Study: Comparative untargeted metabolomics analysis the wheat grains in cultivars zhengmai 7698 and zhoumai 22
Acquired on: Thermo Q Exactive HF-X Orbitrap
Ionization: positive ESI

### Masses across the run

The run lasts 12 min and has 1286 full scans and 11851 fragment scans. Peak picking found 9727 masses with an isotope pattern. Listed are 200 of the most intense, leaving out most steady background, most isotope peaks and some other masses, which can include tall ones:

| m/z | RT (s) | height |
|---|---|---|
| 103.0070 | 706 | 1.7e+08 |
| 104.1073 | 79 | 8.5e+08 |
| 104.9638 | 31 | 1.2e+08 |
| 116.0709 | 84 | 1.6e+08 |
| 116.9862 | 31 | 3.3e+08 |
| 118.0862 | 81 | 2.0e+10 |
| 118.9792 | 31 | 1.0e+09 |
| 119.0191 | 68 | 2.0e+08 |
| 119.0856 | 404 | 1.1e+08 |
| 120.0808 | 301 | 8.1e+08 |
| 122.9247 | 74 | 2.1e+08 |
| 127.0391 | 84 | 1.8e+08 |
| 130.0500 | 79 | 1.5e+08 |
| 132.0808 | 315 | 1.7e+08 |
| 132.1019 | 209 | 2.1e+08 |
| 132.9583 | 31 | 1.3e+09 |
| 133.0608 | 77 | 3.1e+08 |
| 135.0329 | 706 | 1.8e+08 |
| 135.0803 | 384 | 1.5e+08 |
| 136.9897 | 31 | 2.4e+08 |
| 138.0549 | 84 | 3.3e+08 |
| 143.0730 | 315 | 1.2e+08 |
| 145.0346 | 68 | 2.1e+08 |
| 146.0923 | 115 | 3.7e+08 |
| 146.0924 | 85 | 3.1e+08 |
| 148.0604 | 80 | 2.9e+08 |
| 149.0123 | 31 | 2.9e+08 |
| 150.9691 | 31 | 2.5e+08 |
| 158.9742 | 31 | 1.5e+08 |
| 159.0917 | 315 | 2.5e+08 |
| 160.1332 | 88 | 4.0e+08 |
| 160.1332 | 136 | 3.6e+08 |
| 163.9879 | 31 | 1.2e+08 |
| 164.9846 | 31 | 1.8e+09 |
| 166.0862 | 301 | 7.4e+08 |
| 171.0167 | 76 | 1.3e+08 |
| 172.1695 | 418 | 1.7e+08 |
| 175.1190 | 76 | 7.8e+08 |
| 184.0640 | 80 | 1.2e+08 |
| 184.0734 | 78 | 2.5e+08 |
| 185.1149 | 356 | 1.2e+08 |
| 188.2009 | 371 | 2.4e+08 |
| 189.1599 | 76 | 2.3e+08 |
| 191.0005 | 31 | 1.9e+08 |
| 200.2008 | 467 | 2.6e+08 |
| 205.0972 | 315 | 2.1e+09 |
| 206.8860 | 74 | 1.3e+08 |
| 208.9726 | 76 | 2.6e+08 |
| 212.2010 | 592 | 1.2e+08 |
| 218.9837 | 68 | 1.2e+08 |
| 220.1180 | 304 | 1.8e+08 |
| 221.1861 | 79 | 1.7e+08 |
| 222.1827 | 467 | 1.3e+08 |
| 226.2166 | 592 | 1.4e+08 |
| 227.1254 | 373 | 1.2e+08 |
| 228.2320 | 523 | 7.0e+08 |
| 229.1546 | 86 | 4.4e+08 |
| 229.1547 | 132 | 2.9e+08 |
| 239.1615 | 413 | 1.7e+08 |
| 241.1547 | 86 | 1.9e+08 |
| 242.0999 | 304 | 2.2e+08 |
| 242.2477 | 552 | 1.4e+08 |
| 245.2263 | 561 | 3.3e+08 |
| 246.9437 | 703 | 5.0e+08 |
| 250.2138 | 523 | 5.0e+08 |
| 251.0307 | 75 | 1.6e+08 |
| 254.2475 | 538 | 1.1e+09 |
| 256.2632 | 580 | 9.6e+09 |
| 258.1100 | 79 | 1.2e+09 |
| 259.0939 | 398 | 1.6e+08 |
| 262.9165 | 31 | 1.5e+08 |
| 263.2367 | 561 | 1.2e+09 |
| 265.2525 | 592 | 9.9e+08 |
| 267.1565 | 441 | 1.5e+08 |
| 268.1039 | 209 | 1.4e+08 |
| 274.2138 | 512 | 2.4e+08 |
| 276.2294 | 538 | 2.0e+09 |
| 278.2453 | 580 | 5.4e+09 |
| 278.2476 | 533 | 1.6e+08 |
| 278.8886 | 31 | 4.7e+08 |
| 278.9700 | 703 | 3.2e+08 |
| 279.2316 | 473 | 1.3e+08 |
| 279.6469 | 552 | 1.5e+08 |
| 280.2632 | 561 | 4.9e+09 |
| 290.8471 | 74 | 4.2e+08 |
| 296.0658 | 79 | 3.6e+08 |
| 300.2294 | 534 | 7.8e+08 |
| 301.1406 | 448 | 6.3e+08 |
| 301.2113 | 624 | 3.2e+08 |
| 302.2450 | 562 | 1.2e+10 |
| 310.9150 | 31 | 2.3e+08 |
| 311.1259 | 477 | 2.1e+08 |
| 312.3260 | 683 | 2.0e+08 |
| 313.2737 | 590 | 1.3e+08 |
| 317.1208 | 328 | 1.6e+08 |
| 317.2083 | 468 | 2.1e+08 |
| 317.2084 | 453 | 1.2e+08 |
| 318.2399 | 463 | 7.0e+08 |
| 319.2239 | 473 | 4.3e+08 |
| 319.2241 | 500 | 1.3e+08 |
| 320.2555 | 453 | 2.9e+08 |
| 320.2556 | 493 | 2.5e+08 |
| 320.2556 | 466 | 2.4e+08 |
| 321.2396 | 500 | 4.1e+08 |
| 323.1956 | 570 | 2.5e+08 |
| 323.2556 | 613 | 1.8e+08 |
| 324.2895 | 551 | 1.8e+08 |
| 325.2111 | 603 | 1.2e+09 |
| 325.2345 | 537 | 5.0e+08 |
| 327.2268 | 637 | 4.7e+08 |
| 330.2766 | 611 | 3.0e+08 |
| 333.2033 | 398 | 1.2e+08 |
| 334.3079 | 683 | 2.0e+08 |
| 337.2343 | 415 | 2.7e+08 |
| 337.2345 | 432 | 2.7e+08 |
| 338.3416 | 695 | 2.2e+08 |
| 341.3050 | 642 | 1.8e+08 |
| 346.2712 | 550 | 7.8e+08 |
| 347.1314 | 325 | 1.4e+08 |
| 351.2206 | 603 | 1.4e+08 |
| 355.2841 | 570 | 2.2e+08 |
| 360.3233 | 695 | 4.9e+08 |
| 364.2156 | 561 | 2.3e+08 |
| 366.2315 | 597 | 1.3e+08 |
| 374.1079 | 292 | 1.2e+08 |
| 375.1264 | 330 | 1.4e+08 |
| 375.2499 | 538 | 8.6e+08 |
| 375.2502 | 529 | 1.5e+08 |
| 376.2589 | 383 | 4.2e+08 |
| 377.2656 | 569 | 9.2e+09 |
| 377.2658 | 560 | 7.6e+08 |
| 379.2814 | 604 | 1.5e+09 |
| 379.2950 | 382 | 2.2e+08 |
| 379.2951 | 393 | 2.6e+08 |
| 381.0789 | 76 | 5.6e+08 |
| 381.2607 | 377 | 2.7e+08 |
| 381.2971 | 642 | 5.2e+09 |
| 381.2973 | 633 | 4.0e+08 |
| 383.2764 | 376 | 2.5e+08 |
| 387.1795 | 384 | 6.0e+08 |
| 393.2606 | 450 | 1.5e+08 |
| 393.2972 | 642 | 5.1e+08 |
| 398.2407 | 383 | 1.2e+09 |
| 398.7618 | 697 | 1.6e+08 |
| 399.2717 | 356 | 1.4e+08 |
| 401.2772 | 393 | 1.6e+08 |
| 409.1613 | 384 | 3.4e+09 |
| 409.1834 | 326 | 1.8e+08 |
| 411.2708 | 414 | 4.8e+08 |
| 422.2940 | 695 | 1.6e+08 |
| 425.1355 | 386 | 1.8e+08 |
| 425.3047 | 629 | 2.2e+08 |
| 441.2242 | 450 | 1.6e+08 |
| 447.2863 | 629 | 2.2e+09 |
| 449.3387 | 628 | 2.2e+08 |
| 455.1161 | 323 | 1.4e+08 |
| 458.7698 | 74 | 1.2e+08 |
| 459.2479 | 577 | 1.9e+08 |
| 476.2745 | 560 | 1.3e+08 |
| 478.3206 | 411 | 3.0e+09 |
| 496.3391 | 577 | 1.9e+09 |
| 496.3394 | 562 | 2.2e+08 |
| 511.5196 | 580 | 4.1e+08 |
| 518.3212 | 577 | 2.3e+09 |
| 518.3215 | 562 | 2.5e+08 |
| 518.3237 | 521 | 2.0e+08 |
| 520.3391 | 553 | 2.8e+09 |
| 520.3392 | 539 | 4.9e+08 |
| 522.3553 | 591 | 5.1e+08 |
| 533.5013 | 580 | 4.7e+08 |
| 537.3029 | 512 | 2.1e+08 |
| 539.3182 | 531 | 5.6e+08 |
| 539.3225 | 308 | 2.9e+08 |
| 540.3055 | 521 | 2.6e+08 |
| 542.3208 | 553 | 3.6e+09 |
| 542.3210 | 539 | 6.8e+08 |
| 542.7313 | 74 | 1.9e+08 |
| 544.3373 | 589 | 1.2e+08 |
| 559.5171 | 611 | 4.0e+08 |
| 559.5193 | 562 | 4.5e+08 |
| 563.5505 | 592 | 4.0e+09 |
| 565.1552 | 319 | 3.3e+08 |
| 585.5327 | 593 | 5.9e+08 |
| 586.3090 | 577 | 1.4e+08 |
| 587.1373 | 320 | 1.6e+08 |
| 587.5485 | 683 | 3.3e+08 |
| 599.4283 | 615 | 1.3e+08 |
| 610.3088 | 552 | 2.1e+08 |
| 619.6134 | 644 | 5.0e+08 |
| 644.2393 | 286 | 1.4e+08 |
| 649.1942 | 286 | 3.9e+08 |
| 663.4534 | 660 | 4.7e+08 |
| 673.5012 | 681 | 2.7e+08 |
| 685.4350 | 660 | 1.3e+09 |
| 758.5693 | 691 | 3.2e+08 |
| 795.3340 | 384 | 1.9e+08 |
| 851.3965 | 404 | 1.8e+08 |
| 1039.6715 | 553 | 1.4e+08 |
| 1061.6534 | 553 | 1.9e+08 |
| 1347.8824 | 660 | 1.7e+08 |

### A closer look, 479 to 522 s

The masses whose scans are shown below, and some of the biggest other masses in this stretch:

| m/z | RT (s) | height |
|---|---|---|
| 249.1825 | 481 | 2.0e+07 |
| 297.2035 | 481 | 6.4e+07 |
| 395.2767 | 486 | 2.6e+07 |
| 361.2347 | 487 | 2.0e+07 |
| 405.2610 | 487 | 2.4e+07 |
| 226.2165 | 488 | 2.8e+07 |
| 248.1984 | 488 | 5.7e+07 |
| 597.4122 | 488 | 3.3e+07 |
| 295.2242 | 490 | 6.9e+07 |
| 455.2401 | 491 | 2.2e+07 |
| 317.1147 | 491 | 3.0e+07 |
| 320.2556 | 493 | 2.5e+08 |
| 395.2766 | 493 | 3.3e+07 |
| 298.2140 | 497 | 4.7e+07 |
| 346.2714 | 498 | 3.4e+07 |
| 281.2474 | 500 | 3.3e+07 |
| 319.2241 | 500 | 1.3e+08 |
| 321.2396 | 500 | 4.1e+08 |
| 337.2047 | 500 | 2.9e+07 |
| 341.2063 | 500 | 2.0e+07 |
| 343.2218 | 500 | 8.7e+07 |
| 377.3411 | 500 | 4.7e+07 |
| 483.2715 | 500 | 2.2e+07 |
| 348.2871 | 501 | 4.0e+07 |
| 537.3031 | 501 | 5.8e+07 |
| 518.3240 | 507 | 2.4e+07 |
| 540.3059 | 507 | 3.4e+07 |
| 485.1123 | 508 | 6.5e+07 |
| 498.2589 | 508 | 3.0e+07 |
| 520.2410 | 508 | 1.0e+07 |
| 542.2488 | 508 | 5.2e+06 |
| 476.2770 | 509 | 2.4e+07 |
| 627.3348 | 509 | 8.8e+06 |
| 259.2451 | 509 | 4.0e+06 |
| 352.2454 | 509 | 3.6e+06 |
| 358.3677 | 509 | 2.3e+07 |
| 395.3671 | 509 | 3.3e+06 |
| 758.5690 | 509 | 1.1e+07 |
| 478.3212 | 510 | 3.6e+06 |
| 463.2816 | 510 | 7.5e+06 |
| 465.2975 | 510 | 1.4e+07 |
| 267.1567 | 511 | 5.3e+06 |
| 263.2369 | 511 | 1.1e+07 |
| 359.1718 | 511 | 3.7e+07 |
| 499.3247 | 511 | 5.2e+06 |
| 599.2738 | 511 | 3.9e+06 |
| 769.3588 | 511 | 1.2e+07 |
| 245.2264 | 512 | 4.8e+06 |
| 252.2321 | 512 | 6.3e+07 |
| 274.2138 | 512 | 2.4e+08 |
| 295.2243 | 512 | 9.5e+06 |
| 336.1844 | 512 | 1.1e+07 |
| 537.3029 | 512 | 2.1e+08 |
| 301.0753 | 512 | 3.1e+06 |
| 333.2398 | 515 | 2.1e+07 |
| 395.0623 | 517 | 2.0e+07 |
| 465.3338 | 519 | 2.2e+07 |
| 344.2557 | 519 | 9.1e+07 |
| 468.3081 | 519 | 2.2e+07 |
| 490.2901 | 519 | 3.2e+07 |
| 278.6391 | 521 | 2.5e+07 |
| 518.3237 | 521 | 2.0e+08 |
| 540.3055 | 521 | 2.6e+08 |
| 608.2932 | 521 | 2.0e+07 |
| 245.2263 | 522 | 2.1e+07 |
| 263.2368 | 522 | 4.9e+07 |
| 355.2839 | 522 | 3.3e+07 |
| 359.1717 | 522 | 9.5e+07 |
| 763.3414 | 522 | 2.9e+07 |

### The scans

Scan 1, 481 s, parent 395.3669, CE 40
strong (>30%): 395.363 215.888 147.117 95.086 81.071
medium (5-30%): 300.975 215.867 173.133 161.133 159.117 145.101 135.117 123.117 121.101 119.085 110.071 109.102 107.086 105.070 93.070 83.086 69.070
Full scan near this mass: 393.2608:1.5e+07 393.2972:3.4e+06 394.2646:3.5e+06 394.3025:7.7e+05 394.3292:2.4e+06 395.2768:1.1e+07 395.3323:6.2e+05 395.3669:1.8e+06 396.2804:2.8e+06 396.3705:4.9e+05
Likely formula C29H50O2 ([M+H-2H2O]+, ion C29H47+). Estimated probability 0.80. Class: Steroids and steroid derivatives. The spectrum may be mixed.
Annotated peaks:
69.070 C5H9+
81.071 C6H9+
83.086 C6H11+
93.070 C7H9+
95.086 C7H11+
105.070 C8H9+
107.086 C8H11+
109.102 C8H13+
119.085 C9H11+
121.101 C9H13+
123.117 C9H15+
135.117 C10H15+
145.101 C11H13+
147.117 C11H15+
159.117 C12H15+
161.133 C12H17+
173.133 C13H17+

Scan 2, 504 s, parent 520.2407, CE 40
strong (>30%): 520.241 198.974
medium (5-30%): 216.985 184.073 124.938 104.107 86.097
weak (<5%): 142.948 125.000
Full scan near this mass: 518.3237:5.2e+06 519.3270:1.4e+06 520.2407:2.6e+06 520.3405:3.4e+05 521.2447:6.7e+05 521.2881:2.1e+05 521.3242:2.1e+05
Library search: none. No formula scored well. Fragments with one fitting formula: 104.107 C5H14NO+, 86.097 C5H12N+.

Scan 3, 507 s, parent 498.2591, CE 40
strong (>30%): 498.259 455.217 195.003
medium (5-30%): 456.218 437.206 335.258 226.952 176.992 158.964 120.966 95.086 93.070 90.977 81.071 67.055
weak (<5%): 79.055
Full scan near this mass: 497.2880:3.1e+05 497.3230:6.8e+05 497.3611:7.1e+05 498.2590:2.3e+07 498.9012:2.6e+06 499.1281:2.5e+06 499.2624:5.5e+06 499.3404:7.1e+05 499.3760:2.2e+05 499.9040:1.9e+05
Likely the lipid LPE 18:3 (C23H42NO7P, [M+Na]+). Estimated probability 0.89.
Annotated peaks:
67.055 C5H7+
79.055 C6H7+
81.071 C6H9+
93.070 C7H9+
95.086 C7H11+
176.992 C3H7NaO5P+
195.003 C3H9NaO6P+
335.258 C19H36NaO3+
437.206 C21H35NaO6P+
455.217 C21H37NaO7P+
498.259 precursor

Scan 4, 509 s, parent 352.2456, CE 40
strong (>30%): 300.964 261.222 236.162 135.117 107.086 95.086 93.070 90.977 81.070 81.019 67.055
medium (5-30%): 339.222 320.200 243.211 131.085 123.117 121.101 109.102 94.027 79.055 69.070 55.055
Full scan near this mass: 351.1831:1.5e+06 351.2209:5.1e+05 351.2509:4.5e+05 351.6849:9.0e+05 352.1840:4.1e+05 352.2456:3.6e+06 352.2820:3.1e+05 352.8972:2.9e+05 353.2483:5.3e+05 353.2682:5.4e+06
Best ion formula, uncertain: C18H35NNaO4+. This ion alone may not settle the call. Estimated probability 0.79.
Annotated peaks:
55.055 C4H7+
67.055 C5H7+
69.070 C5H9+
79.055 C6H7+
81.070 C6H9+
93.070 C7H9+
94.027 C3H5NNaO+
95.086 C7H11+
107.086 C8H11+
109.102 C8H13+
121.101 C9H13+
123.117 C9H15+
131.085 C10H11+
135.117 C10H15+
236.162 C12H23NNaO2+
261.222 C18H29O+

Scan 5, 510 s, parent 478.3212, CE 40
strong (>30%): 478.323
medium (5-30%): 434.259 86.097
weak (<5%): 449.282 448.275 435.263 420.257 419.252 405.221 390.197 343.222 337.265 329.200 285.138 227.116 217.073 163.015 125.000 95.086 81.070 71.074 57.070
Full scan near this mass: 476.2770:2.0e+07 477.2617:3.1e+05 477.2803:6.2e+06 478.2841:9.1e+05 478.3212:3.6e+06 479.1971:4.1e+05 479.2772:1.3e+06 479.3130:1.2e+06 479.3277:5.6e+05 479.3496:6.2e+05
[M+H]+ of C33H39N3; best candidate, uncertain: CCN=C1C=CC(=C(c2ccc(N(CC)CC)cc2)c2ccc(N(CC)CC)cc2)c2ccccc21. Estimated probability 0.68.
Chance of each structure for C33H39N3 [M+H]+:
CCN=C1C=CC(=C(c2ccc(N(CC)CC)cc2)c2ccc(N(CC)CC)cc2)c2ccccc21: 0.68
not listed: 0.32
Annotated peaks:
57.070 C4H9+
81.070 C6H9+
86.097 C5H12N+
95.086 C7H11+
285.138 C20H17N2+
337.265 C23H33N2+
434.259 C30H32N3+
448.275 C31H34N3+
449.282 C31H35N3+•
478.323 precursor

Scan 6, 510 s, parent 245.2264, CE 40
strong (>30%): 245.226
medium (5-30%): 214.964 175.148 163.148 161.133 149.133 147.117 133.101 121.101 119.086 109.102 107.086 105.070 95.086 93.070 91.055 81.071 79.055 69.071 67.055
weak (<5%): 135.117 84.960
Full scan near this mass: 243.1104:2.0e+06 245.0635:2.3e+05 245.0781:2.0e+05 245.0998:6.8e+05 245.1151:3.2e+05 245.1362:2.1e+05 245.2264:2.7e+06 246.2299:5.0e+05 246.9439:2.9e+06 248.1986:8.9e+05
Ion formula C18H29+; adduct and structure open. Estimated probability 1.00.
Annotated peaks:
67.055 C5H7+
69.071 C5H9+
79.055 C6H7+
81.071 C6H9+
91.055 C7H7+
93.070 C7H9+
95.086 C7H11+
105.070 C8H9+
107.086 C8H11+
109.102 C8H13+
119.086 C9H11+
121.101 C9H13+
133.101 C10H13+
135.117 C10H15+
147.117 C11H15+
149.133 C11H17+
161.133 C12H17+
163.148 C12H19+
175.148 C13H19+
245.226 precursor

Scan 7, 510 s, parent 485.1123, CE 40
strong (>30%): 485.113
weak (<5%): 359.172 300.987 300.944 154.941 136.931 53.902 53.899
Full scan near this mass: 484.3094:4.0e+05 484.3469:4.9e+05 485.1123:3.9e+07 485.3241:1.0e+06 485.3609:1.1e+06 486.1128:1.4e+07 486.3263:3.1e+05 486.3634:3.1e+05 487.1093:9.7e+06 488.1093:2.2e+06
Best ion formula, uncertain: C23H21F3N2NaO3S+. This ion alone may not settle the call.

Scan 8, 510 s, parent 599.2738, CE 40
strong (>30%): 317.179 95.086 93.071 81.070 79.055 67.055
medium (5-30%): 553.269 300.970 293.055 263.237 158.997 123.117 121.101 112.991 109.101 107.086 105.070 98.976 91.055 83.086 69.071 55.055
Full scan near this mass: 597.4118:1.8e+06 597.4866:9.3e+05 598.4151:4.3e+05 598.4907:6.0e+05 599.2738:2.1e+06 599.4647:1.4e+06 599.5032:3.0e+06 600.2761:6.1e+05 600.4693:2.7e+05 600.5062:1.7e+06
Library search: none. Formula candidates: C26H47O13S+, score 0.11. Fragments with one fitting formula: 123.117 C9H15+, 121.101 C9H13+, 109.101 C8H13+, 107.086 C8H11+, 105.070 C8H9+, 95.086 C7H11+, 93.071 C7H9+, 91.055 C7H7+, 83.086 C6H11+, 81.070 C6H9+, 79.055 C6H7+, 69.071 C5H9+, 67.055 C5H7+, 55.055 C4H7+. Commonly read as 91.055 (benzyl or tropylium), though other structures fit. The spectrum may be mixed.

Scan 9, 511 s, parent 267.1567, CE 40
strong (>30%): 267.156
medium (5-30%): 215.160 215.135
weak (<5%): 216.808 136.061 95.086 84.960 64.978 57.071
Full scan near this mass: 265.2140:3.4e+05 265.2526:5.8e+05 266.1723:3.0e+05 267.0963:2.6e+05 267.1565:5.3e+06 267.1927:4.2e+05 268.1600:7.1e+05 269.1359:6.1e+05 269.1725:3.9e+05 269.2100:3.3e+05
Ion formula C13H24NaO4+; adduct and structure open. A better scan would help confirm this.

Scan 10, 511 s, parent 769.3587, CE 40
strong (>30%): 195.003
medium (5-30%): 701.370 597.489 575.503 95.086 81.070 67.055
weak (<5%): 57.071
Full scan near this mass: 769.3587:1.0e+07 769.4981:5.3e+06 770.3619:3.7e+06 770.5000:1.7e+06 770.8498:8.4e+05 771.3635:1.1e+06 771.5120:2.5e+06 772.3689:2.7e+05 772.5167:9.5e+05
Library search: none. No formula scored well. Fragments with one fitting formula: 95.086 C7H11+, 81.070 C6H9+, 67.055 C5H7+.

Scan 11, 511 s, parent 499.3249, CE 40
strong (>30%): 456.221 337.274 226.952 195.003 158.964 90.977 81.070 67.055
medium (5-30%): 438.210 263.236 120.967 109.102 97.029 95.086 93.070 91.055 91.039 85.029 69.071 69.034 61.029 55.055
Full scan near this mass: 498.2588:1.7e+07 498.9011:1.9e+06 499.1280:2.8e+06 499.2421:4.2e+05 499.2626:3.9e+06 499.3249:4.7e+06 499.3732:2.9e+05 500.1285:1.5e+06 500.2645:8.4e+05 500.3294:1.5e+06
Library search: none. No formula scored well. Losses from the precursor: C6H10O5 to 337.274. Fragments with one fitting formula: 109.102 C8H13+, 97.029 C5H5O2+, 95.086 C7H11+, 93.070 C7H9+, 91.055 C7H7+, 91.039 C3H7O3+, 85.029 C4H5O2+, 81.070 C6H9+, 69.071 C5H9+, 69.034 C4H5O+, 67.055 C5H7+, 61.029 C2H5O2+, 55.055 C4H7+. The spectrum may be mixed.

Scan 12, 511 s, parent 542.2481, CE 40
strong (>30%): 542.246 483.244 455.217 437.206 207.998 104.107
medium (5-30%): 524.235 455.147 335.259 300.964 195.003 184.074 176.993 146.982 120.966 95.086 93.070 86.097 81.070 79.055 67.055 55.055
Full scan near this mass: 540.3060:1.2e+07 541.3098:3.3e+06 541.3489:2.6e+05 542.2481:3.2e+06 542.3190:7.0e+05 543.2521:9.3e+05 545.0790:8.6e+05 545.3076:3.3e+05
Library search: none. No formula scored well. Fragments with one fitting formula: 104.107 C5H14NO+, 95.086 C7H11+, 93.070 C7H9+, 86.097 C5H12N+, 81.070 C6H9+, 79.055 C6H7+, 67.055 C5H7+, 55.055 C4H7+. Commonly read as 104.107 (choline), though other structures fit.

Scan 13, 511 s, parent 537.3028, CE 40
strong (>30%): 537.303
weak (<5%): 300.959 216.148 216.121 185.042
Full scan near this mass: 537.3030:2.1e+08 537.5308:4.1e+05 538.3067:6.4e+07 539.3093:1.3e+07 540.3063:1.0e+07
Best ion formula, uncertain: C27H46NaO9+. A better scan would help confirm this.

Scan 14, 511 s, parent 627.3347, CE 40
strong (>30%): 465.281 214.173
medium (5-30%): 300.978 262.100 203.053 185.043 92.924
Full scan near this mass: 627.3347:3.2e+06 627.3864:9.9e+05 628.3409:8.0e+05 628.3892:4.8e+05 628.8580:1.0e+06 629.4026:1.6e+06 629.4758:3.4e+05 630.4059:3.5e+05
Likely formula C30H52O12 ([M+Na]+, ion C30H52NaO12+).

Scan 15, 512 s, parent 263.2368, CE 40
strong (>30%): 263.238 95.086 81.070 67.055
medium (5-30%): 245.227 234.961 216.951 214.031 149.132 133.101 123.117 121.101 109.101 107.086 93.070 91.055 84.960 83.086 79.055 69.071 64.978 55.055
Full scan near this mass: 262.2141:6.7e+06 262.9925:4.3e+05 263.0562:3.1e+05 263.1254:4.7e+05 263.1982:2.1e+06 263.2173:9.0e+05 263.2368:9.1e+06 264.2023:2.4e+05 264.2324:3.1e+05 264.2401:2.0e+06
Ion formula C18H31O+; adduct and structure open. Estimated probability 1.00.
Annotated peaks:
55.055 C4H7+
67.055 C5H7+
69.071 C5H9+
79.055 C6H7+
81.070 C6H9+
83.086 C6H11+
91.055 C7H7+
93.070 C7H9+
95.086 C7H11+
107.086 C8H11+
109.101 C8H13+
121.101 C9H13+
123.117 C9H15+
133.101 C10H13+
149.132 C11H17+
245.227 C18H29+
263.238 precursor

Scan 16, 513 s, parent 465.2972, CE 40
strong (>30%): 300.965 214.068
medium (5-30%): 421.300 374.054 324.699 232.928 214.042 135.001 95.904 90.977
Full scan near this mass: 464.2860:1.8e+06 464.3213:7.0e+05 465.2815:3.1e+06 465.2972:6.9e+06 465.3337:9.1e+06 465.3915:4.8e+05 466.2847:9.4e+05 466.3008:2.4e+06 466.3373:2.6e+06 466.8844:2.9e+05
Ion formula C28H42NaO4+; adduct and structure open. This ion alone may not settle the call. The spectrum may be mixed.

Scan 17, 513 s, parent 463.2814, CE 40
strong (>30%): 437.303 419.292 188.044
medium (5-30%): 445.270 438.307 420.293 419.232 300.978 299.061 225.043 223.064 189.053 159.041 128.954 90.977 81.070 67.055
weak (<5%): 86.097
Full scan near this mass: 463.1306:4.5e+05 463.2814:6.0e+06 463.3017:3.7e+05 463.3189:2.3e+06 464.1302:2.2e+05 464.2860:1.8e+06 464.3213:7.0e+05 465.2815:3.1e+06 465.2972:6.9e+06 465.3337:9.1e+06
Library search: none. No formula scored well. Losses from the precursor: CO2 to 419.292. Fragments with one fitting formula: 81.070 C6H9+, 67.055 C5H7+.

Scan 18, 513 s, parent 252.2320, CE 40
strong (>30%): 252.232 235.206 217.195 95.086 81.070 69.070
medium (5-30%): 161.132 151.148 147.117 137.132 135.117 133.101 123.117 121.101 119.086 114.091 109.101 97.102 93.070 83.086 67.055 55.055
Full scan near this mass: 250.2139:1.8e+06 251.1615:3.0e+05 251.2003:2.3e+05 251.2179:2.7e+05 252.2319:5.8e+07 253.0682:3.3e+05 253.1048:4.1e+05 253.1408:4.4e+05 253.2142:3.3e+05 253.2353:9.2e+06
A weak lead: FA 16:2 amide, C16H29NO, [M+H]+. Estimated probability 0.54.
Annotated peaks:
55.055 C4H7+
67.055 C5H7+
69.070 C5H9+
81.070 C6H9+
83.086 C6H11+
93.070 C7H9+
95.086 C7H11+
97.102 C7H13+
109.101 C8H13+
114.091 C6H12NO+
119.086 C9H11+
121.101 C9H13+
123.117 C9H15+
133.101 C10H13+
135.117 C10H15+
137.132 C10H17+
151.148 C11H19+
217.195 C16H25+
235.206 C16H27O+
252.232 precursor

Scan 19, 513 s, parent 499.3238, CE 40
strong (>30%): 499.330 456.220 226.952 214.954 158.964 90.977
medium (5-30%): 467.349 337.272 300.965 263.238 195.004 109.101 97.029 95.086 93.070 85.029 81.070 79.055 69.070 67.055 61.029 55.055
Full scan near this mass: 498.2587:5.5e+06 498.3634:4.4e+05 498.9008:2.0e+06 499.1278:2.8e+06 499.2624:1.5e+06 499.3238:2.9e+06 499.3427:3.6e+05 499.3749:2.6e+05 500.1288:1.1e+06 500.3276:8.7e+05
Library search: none. No formula scored well. Fragments with one fitting formula: 109.101 C8H13+, 97.029 C5H5O2+, 95.086 C7H11+, 93.070 C7H9+, 85.029 C4H5O2+, 81.070 C6H9+, 79.055 C6H7+, 69.070 C5H9+, 67.055 C5H7+, 61.029 C2H5O2+, 55.055 C4H7+. The spectrum may be mixed.

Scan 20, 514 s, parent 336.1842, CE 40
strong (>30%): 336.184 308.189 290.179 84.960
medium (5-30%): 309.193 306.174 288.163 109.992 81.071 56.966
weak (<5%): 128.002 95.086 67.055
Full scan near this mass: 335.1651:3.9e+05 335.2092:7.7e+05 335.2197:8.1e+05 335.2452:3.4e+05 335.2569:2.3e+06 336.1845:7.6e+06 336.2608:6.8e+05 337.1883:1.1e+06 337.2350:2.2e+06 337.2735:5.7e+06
Reads as calcium adduct ion (CaC17H30NO3+). Estimated probability 0.51.

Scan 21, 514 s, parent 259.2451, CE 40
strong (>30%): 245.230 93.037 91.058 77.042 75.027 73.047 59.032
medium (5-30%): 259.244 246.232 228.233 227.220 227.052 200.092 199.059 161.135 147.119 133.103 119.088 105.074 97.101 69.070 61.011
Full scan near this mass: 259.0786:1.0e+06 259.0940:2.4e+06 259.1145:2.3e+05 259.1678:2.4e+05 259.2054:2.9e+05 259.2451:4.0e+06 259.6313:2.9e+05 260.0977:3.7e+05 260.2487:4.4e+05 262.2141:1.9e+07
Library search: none. No formula scored well. The spectrum may be mixed.

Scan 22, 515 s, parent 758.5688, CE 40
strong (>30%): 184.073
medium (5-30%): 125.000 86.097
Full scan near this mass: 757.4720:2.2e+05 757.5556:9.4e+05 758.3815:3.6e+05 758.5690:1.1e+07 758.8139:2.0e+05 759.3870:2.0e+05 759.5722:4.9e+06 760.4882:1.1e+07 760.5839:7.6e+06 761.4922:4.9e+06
phosphatidylcholine; PC 34:2; C42H80NO8P; [M+H]+. Only the total of carbons and double bonds is known.
Annotated peaks:
86.097 C5H12N+
125.000 C2H6O4P+
184.073 C5H15NO4P+

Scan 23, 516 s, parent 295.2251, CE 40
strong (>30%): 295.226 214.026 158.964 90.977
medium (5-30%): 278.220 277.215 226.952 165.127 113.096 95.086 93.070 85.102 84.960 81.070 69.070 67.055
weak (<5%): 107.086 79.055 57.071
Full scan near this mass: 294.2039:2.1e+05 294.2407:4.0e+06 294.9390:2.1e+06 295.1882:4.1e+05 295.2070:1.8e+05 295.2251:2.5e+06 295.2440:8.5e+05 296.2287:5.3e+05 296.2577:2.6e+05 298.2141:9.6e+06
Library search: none. No formula scored well. Fragments with one fitting formula: 95.086 C7H11+, 93.070 C7H9+, 85.102 C6H13+, 81.070 C6H9+, 69.070 C5H9+, 67.055 C5H7+. The spectrum may be mixed.

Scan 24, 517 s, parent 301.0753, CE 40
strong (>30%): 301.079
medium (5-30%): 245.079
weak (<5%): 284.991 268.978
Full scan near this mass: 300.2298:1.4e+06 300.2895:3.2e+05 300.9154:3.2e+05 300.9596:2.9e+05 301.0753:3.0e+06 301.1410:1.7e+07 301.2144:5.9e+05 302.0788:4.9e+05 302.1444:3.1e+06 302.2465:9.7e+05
Best ion formula, uncertain: C14H13N4O2S+. The spectrum may be mixed.

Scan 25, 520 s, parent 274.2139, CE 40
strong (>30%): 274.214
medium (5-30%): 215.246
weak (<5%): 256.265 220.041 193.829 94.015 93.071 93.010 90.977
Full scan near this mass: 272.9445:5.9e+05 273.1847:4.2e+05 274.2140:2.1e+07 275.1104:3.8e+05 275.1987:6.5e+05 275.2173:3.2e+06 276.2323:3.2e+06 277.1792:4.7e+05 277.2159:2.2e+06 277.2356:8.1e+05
Appears at about the same time as scan 18, and together they fit one molecule, C16H29NO, as [M+H]+ there and [M+Na]+ here. So this ion is probably C16H29NNaO+.

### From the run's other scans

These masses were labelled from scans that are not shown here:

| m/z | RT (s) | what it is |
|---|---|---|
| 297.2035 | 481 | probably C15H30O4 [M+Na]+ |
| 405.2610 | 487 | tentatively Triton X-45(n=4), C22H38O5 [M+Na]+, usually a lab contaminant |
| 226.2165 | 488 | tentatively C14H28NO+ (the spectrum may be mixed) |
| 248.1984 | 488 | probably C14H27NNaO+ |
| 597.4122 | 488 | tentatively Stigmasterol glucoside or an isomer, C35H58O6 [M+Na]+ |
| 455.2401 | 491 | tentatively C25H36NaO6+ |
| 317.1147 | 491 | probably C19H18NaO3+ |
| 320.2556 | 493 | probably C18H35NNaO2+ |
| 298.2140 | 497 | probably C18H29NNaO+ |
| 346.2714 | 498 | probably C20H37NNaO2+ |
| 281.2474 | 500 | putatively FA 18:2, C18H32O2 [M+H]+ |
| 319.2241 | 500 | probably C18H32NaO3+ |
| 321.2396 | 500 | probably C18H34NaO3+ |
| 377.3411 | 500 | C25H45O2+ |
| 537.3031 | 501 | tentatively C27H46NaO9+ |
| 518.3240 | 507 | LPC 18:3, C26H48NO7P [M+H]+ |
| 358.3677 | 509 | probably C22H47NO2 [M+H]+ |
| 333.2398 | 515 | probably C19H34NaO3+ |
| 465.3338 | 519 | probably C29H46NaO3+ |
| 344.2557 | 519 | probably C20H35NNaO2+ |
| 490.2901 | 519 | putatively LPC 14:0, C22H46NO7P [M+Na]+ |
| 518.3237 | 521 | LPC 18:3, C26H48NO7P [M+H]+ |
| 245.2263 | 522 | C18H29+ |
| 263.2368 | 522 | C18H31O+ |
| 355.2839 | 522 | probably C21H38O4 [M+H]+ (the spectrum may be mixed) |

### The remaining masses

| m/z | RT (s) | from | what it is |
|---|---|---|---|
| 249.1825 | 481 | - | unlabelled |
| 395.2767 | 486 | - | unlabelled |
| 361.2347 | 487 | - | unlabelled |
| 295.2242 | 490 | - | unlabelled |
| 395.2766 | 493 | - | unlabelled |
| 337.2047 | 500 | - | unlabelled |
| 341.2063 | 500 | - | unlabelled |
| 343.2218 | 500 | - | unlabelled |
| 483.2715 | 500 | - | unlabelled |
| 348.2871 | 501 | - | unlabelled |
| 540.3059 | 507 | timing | probably [M+Na]+ of the molecule that gives 518.3240 (LPC 18:3) |
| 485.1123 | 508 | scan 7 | tentatively C23H21F3N2NaO3S+ |
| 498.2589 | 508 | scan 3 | likely LPE 18:3, C23H42NO7P [M+Na]+ |
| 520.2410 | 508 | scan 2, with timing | probably [M+2Na-H]+ of the molecule that gives 498.2589 (likely LPE 18:3) |
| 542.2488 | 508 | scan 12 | unlabelled |
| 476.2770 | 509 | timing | probably [M+H]+ of the molecule that gives 498.2589 (likely LPE 18:3) |
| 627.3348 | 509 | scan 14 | probably C30H52O12 [M+Na]+ |
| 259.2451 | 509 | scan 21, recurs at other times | unlabelled (perhaps background, or a peak's tail) |
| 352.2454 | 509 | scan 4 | tentatively C18H35NNaO4+ |
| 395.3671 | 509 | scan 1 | probably C29H50O2 [M+H-2H2O]+ (the spectrum may be mixed) |
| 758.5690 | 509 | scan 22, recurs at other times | PC 34:2, C42H80NO8P [M+H]+ (perhaps background, or a peak's tail) |
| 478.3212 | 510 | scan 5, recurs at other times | tentatively CCN=C1C=CC(=C(c2ccc(N(CC)CC)cc2)c2ccc(N(CC)CC)cc2)c2ccccc21, C33H39N3 [M+H]+, usually a lab contaminant (perhaps background, or a peak's tail) |
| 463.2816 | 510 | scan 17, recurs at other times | unlabelled (perhaps background, or a peak's tail) |
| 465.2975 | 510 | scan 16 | probably C28H42NaO4+ (the spectrum may be mixed) |
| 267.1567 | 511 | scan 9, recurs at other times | probably C13H24NaO4+ (perhaps background, or a peak's tail) |
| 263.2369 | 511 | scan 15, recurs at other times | C18H31O+ (perhaps background, or a peak's tail) |
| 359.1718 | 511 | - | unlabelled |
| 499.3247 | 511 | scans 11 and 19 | unlabelled |
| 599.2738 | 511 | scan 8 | unlabelled |
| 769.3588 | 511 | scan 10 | unlabelled |
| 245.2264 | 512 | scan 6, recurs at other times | C18H29+ (perhaps background, or a peak's tail) |
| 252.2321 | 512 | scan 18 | tentatively FA 16:2 amide, C16H29NO [M+H]+ |
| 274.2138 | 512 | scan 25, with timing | probably [M+Na]+ of the molecule that gives 252.2321 (tentatively FA 16:2 amide) |
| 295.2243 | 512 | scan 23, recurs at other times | unlabelled (perhaps background, or a peak's tail) |
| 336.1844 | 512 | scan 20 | probably a calcium adduct ion |
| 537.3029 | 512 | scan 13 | tentatively C27H46NaO9+ |
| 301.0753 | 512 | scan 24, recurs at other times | tentatively C14H13N4O2S+ (the spectrum may be mixed) (perhaps background, or a peak's tail) |
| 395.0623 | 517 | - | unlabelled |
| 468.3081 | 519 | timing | probably [M+H]+ of the molecule that gives 490.2901 (putatively LPC 14:0) |
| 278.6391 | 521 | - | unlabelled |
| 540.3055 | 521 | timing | probably [M+Na]+ of the molecule that gives 518.3237 (LPC 18:3) |
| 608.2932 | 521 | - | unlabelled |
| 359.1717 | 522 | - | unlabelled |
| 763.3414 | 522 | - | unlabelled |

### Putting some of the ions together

- At 507 s, 2 masses probably come from one molecule, LPC 18:3 (C26H48NO7P): 518.3240 [M+H]+ and 540.3059 [M+Na]+.
- At 508 s, 3 masses probably come from one molecule, likely LPE 18:3 (C23H42NO7P): 498.2589 [M+Na]+, 476.2770 [M+H]+ and 520.2410 [M+2Na-H]+.
- At 512 s, 2 masses probably come from one molecule, tentatively FA 16:2 amide (C16H29NO): 252.2321 [M+H]+ and 274.2138 [M+Na]+.
- At 519 s, 2 masses probably come from one molecule, putatively LPC 14:0 (C22H46NO7P): 490.2901 [M+Na]+ and 468.3081 [M+H]+.
- At 521 s, 2 masses probably come from one molecule, LPC 18:3 (C26H48NO7P): 518.3237 [M+H]+ and 540.3055 [M+Na]+.